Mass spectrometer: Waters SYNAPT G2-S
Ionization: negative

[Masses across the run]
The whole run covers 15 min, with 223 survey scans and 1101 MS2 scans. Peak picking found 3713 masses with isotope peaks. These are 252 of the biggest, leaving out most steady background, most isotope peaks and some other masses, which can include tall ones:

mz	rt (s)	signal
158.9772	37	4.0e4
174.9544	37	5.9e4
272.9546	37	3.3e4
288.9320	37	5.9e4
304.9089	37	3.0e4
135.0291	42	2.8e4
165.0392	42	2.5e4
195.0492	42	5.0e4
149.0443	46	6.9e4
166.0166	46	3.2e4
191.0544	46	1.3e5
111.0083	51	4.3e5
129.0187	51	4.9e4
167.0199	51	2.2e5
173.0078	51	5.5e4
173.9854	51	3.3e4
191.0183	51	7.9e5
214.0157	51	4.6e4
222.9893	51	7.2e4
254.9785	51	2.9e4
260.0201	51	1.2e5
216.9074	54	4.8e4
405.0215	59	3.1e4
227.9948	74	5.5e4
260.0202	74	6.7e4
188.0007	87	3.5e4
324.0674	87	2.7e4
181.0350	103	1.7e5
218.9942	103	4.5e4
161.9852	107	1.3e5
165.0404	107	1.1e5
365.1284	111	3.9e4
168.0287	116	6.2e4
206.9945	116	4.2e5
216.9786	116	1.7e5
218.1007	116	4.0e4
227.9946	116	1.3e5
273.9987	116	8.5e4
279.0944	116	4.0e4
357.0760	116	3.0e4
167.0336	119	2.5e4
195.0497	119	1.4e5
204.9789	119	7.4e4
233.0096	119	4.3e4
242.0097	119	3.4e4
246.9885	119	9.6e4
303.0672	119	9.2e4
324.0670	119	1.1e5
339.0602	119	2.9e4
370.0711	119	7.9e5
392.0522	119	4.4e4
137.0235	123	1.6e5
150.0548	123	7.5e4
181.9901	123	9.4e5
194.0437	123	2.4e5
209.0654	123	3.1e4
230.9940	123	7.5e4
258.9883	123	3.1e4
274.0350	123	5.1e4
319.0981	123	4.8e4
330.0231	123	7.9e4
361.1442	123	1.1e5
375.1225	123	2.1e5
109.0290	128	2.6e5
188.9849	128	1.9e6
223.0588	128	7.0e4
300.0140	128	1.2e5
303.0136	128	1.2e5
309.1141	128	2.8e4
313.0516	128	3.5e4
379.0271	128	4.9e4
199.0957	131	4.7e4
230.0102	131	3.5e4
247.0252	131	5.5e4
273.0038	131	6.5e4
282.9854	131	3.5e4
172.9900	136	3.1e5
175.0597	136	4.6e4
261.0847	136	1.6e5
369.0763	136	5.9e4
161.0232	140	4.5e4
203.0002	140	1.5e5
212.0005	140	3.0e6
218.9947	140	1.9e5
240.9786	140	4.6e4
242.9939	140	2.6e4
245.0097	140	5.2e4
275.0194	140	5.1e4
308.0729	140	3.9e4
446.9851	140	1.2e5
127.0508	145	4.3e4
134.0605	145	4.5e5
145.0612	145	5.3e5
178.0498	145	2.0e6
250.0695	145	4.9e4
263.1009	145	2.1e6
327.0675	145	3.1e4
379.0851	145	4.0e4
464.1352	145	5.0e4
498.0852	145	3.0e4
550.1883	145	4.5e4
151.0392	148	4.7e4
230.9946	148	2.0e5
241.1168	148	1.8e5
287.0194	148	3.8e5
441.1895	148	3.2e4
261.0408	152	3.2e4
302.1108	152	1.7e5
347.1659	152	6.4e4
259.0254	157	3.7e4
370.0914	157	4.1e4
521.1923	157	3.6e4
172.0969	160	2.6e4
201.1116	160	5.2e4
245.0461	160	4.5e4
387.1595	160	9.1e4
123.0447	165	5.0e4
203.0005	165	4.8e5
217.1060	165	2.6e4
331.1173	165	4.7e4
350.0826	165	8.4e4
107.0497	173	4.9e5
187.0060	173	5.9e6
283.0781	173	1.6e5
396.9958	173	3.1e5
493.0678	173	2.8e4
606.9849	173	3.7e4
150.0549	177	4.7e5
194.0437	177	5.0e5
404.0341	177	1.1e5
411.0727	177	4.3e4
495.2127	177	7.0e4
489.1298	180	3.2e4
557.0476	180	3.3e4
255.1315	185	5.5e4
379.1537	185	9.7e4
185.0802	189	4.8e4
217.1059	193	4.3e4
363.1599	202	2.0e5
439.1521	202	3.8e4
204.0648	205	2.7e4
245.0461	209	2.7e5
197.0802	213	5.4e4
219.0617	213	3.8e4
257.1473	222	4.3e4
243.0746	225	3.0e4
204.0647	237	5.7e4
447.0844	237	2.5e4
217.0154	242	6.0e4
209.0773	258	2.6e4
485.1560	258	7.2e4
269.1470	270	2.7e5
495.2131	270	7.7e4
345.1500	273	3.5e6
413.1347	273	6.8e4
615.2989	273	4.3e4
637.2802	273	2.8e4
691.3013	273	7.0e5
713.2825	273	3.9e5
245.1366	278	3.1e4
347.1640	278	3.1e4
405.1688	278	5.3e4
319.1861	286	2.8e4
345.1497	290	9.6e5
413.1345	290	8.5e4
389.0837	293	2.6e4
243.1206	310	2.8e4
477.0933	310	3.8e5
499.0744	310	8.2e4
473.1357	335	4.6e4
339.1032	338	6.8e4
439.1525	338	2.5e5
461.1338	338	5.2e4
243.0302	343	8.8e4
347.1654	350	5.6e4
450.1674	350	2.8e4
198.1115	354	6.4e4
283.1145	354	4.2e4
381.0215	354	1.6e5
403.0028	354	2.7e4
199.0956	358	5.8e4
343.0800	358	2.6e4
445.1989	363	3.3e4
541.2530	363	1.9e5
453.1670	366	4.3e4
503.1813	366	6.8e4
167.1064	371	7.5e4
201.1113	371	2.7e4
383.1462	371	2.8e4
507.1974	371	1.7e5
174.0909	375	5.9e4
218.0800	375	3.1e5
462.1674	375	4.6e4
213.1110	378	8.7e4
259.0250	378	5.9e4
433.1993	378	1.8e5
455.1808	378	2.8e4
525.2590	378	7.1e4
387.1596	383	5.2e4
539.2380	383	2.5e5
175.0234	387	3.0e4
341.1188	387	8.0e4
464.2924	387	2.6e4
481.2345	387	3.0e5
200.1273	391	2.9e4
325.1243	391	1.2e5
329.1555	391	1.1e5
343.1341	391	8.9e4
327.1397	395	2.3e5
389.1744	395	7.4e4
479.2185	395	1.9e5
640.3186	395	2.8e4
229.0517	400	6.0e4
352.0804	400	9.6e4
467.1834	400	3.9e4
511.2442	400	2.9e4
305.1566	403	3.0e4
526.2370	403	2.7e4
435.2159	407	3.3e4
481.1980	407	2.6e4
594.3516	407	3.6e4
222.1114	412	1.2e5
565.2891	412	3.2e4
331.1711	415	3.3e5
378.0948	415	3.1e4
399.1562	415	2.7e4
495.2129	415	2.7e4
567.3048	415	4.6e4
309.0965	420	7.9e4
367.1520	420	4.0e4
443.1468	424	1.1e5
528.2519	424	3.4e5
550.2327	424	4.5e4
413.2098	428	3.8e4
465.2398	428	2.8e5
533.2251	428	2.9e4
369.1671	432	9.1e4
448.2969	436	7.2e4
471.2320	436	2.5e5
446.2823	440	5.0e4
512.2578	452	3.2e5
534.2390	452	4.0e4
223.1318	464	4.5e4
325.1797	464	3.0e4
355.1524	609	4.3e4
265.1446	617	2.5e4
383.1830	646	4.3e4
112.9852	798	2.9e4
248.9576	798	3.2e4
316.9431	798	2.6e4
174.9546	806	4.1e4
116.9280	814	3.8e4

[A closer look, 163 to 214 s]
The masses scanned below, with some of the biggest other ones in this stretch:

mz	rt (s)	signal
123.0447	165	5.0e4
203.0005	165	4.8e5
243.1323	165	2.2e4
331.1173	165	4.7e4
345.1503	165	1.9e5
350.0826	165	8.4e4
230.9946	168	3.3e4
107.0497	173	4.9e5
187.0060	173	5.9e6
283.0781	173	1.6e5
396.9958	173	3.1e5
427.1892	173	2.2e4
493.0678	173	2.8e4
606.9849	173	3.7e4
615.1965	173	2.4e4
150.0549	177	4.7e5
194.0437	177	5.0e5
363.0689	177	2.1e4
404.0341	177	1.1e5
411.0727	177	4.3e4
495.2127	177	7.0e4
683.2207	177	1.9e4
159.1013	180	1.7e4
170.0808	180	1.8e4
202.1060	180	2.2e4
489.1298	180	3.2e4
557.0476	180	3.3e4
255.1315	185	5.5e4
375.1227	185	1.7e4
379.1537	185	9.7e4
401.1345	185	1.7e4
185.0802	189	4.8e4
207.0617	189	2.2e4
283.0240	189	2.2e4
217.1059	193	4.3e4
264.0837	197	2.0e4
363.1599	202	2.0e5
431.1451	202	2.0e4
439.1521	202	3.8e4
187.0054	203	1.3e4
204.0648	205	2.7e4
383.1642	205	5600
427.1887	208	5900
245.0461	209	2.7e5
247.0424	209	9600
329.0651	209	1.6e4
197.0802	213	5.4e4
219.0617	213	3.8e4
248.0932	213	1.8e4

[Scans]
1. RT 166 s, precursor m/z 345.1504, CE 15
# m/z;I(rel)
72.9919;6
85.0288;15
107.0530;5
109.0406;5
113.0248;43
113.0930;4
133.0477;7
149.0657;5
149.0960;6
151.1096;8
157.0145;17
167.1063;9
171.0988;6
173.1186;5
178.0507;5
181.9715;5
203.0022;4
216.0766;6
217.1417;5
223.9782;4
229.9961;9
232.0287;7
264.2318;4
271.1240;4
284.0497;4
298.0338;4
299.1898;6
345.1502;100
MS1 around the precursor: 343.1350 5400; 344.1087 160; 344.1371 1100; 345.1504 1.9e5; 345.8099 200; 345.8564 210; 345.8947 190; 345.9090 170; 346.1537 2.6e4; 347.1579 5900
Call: Not annotated.

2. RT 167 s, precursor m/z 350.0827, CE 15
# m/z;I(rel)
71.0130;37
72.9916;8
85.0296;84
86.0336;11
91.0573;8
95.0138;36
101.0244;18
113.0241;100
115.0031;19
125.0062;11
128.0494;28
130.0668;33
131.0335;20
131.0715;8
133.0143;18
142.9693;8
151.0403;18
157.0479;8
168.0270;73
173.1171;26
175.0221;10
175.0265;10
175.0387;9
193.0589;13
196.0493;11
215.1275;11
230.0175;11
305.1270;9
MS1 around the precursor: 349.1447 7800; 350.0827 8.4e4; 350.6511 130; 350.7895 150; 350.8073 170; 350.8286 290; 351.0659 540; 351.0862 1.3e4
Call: Tentative formulas, best first: C11H16N3O10- 0.26.

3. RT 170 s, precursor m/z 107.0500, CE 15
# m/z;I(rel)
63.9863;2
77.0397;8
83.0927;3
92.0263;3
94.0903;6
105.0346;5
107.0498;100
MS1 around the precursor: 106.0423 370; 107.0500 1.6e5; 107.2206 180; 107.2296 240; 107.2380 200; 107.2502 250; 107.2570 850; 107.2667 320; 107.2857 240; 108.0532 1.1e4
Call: Composition C7H7O-; not identified further.

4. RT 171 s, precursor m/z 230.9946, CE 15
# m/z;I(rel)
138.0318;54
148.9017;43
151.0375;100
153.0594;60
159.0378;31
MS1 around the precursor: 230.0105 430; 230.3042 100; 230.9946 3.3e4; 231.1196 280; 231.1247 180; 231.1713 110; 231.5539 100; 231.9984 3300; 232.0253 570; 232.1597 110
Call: Composition C8H7O6S-; not identified further. A better scan would help confirm this. Some main peaks are unassigned, so the spectrum may be mixed.

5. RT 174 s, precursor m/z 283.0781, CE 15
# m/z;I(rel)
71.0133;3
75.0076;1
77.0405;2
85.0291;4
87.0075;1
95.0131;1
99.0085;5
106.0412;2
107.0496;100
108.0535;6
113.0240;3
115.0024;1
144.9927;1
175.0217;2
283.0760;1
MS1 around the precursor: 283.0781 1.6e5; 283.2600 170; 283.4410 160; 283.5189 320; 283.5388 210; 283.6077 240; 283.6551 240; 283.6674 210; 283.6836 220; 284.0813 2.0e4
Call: Tentative formulas, best first: C8H15N2O9- 0.49.

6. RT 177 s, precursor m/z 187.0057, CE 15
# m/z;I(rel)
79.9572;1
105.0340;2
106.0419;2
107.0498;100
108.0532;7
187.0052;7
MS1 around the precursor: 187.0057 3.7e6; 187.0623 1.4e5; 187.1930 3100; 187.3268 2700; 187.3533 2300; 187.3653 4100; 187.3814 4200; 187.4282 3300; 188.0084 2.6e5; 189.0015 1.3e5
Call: Ion C7H7O4S-, likely [M-H]- of C7H8O4S; structure open. A better scan would help confirm this. Estimated probability 0.92.
Fragment ions: 107.0498 C7H7O- (loss of SO3) | 187.0052 C7H7O4S- (precursor)
Candidates for C7H8O4S [M-H]-, with the chance of each: p-Cresol sulfate, Cc1ccc(OS(=O)(=O)O)cc1 (37%) | o-cresol sulfate, Cc1ccccc1OS(=O)(=O)O (4%) | (3-methylphenyl) hydrogen sulfate, Cc1cccc(OS(=O)(=O)O)c1 (4%) | other (55%)

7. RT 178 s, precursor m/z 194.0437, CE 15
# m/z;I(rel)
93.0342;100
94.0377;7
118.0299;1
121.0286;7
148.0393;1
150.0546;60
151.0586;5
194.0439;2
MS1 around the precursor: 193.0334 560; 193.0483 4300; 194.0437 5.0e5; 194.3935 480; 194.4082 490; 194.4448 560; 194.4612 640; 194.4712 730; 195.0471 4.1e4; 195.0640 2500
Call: Composition C9H8NO4-; not identified further. Estimated probability 1.00. Class: Carboxylic acids and derivatives.
Fragment ions: 93.0342 C6H5O- | 121.0286 C7H5O2- (loss of C2H3NO2) | 194.0439 C9H8NO4- (precursor)

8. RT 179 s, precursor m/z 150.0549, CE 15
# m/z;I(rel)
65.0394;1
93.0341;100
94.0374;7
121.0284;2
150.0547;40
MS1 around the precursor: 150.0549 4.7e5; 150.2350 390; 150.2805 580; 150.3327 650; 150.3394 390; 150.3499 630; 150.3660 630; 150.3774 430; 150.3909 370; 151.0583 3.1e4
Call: Ion C8H8NO2-, likely [M-H]- of C8H9NO2; structure open. Estimated probability 0.99.
Fragment ions: 93.0341 C6H5O- (loss of C2H3NO) | 150.0547 C8H8NO2- (precursor)
Candidates for C8H9NO2 [M-H]-, with the chance of each: 2-hydroxy-N-methylbenzamide, CNC(=O)c1ccccc1O (46%) | other (54%)

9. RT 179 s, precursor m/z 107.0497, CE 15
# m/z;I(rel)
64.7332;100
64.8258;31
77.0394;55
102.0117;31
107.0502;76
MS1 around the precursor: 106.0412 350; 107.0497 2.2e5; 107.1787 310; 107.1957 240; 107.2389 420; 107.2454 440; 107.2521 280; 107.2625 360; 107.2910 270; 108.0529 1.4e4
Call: Elutes with scan 6, which has this ion among its fragments, so it may be a piece formed before the scan. Without that clue: Composition C7H7O-; not identified further. A better scan would help confirm this.

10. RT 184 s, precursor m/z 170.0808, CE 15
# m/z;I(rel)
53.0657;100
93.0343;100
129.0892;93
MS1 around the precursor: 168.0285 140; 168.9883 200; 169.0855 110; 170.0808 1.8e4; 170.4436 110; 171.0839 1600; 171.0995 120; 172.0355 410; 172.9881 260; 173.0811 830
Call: Ion formula probably C8H12NO3-. A better scan would help confirm this. Some main peaks are unassigned, so the spectrum may be mixed.

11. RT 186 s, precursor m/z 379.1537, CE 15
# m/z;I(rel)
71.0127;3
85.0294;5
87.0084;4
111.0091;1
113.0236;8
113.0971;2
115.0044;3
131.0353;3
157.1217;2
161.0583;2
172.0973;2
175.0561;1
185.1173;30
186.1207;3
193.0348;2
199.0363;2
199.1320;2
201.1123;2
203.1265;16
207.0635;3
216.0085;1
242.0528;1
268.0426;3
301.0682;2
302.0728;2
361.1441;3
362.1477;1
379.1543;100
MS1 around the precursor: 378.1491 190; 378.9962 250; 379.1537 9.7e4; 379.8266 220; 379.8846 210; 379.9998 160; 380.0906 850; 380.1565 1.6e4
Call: No confident match or formula.

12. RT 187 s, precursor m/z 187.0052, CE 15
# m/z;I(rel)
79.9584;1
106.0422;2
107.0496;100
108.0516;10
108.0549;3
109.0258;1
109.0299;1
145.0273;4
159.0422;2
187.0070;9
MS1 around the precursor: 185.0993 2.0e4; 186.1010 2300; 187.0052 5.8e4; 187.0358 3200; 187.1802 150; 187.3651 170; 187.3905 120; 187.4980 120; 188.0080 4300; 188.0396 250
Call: [M-H]- of C7H8O4S, probably p-Cresol sulfate, Cc1ccc(OS(=O)(=O)O)cc1. Estimated probability 0.84.
Fragment ions: 107.0496 C7H7O- (piece *Oc1ccc(C)cc1) | 187.0070 C7H7O4S- (precursor)
Candidates for C7H8O4S [M-H]-, with the chance of each: p-Cresol sulfate, Cc1ccc(OS(=O)(=O)O)cc1 (84%) | other (16%)

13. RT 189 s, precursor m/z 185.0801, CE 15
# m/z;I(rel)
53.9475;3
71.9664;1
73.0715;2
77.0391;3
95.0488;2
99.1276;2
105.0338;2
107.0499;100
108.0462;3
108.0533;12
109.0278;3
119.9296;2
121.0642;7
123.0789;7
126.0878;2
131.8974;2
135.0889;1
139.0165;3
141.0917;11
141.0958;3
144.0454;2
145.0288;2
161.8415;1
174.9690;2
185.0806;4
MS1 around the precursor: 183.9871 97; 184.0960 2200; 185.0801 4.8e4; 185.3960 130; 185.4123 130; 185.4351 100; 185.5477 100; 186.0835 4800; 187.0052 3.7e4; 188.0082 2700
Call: Ion formula probably C9H13O4-. This spectrum alone may not be enough to confirm it. Estimated probability 0.59.
Fragment ions: 107.0499 C7H7O- (loss of C2H6O3) | 141.0917 C8H13O2- (loss of CO2) | 185.0806 C9H13O4- (precursor)

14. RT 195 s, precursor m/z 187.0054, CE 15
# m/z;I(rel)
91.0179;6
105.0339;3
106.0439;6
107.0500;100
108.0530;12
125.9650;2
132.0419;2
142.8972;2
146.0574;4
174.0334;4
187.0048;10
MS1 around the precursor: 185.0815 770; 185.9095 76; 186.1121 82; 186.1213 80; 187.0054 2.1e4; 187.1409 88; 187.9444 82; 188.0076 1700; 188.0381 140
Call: [M-H]- of C7H8O4S, probably p-Cresol sulfate, Cc1ccc(OS(=O)(=O)O)cc1. Estimated probability 0.83. Class: Organic sulfuric acids and derivatives.
Fragment ions: 107.0500 C7H7O- (piece *Oc1ccc(C)cc1)
Candidates for C7H8O4S [M-H]-, with the chance of each: p-Cresol sulfate, Cc1ccc(OS(=O)(=O)O)cc1 (83%) | other (17%)

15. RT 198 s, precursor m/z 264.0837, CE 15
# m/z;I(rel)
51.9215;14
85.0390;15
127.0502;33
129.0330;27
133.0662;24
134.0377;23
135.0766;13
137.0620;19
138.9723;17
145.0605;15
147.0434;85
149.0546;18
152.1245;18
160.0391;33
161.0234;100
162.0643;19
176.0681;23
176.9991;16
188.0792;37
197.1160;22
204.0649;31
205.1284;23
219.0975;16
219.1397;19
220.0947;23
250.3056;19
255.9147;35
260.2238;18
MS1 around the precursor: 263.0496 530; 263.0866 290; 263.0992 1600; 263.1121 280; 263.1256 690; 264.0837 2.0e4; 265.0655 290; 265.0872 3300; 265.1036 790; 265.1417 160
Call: Precursor loses CO2 to 220.0947.

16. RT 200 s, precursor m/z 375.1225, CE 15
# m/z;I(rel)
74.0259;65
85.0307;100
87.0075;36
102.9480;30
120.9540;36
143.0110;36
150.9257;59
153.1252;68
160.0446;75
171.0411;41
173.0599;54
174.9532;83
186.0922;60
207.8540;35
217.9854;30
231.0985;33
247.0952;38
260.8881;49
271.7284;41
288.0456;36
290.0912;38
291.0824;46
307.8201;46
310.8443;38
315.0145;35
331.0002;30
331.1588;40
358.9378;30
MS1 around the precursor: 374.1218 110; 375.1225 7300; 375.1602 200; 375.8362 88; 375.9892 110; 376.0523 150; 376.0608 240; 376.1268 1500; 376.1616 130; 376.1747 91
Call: Unknown.

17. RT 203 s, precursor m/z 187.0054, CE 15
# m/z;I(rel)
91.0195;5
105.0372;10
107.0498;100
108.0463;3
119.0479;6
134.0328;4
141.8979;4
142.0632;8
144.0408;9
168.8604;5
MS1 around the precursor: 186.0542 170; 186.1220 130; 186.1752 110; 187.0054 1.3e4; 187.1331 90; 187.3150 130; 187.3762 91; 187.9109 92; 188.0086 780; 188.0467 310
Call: [M-H]- of C7H8O4S, probably p-Cresol sulfate, Cc1ccc(OS(=O)(=O)O)cc1. Estimated probability 0.78. Class: Organic sulfuric acids and derivatives. A better scan would help confirm this.
Fragment ions: 107.0498 C7H7O- (piece *Oc1ccc(C)cc1)
Candidates for C7H8O4S [M-H]-, with the chance of each: p-Cresol sulfate, Cc1ccc(OS(=O)(=O)O)cc1 (78%) | other (22%)

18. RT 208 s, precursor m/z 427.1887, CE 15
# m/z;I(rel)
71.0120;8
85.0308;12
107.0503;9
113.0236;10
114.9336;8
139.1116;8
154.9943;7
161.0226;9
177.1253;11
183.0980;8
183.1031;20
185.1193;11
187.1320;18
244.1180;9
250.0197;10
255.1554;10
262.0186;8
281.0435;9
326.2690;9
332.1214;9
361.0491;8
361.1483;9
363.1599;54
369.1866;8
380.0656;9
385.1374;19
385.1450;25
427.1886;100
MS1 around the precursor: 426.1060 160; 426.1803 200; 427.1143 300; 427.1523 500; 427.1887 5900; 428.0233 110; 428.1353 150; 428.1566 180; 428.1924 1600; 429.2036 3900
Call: Precursor loses C3H6 to 385.1450.

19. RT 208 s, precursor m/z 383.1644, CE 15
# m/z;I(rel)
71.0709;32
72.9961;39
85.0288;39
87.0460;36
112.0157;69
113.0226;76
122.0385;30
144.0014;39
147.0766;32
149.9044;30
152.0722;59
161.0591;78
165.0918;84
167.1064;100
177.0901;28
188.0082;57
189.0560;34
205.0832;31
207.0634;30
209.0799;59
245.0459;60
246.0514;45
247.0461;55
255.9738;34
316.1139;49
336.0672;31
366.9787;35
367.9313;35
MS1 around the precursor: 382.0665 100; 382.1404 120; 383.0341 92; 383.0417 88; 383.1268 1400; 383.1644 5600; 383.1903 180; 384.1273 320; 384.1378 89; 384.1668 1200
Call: Not annotated.

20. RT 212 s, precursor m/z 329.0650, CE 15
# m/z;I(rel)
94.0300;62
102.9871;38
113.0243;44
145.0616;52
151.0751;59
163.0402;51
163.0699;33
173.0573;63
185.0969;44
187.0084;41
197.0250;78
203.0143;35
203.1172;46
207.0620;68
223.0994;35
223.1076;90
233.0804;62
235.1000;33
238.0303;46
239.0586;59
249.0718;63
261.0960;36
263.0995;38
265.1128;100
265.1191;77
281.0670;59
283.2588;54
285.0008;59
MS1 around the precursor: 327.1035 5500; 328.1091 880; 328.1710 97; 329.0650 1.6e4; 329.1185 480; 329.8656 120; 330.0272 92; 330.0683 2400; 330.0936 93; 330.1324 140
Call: Precursor loses C5H8O4 to 197.0250.

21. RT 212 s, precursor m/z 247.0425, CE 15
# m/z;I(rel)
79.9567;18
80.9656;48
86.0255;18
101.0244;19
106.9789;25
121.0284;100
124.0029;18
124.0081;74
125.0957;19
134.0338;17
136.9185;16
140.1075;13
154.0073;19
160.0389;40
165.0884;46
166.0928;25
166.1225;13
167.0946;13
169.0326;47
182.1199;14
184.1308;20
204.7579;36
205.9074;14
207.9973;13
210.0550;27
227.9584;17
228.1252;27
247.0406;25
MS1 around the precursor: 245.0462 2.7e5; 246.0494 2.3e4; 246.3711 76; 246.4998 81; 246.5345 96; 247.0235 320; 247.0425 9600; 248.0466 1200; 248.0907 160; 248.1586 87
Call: No confident match or formula.

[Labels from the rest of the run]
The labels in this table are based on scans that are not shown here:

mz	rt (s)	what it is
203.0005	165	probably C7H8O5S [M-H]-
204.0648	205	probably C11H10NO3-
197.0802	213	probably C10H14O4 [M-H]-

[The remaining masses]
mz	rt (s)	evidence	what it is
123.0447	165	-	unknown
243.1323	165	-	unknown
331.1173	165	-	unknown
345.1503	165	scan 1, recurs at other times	unknown (perhaps background, or a peak's tail)
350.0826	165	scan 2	unknown
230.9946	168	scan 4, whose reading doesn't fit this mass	unknown
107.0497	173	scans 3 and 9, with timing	C7H7O-, probably an in-source fragment of the molecule that gives 187.0060 (likely p-Cresol sulfate)
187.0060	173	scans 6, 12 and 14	likely p-Cresol sulfate, C7H8O4S [M-H]-
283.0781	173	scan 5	unknown
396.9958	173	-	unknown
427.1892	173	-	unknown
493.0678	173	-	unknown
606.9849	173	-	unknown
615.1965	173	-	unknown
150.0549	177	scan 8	probably C8H9NO2 [M-H]-
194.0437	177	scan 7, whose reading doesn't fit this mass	unknown
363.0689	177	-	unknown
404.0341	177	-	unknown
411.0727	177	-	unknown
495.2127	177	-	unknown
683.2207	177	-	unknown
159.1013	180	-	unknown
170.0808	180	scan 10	tentatively C8H12NO3- (the spectrum may be mixed)
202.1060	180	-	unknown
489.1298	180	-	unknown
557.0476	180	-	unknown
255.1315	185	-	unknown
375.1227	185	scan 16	unknown
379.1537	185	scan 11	unknown
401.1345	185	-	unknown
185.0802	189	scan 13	tentatively C9H13O4-
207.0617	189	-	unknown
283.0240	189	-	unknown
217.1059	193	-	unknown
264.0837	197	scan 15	unknown
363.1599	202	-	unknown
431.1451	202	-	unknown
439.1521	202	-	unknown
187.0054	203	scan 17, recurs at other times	likely p-Cresol sulfate, C7H8O4S [M-H]- (perhaps background, or a peak's tail)
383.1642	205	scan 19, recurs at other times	unknown (perhaps background, or a peak's tail)
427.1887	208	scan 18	unknown
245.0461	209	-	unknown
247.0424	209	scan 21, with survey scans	probably an isotope peak of 245.0461
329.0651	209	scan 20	unknown
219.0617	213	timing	probably [M+Na-2H]- of the molecule that gives 197.0802 (C10H14O4)
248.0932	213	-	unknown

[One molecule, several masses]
- At 173 s, 2 masses probably come from one molecule, likely p-Cresol sulfate (C7H8O4S): 187.0060 [M-H]- and 107.0497 fragment.
- At 213 s, 2 masses probably come from one molecule, C10H14O4: 197.0802 [M-H]- and 219.0617 [M+Na-2H]-.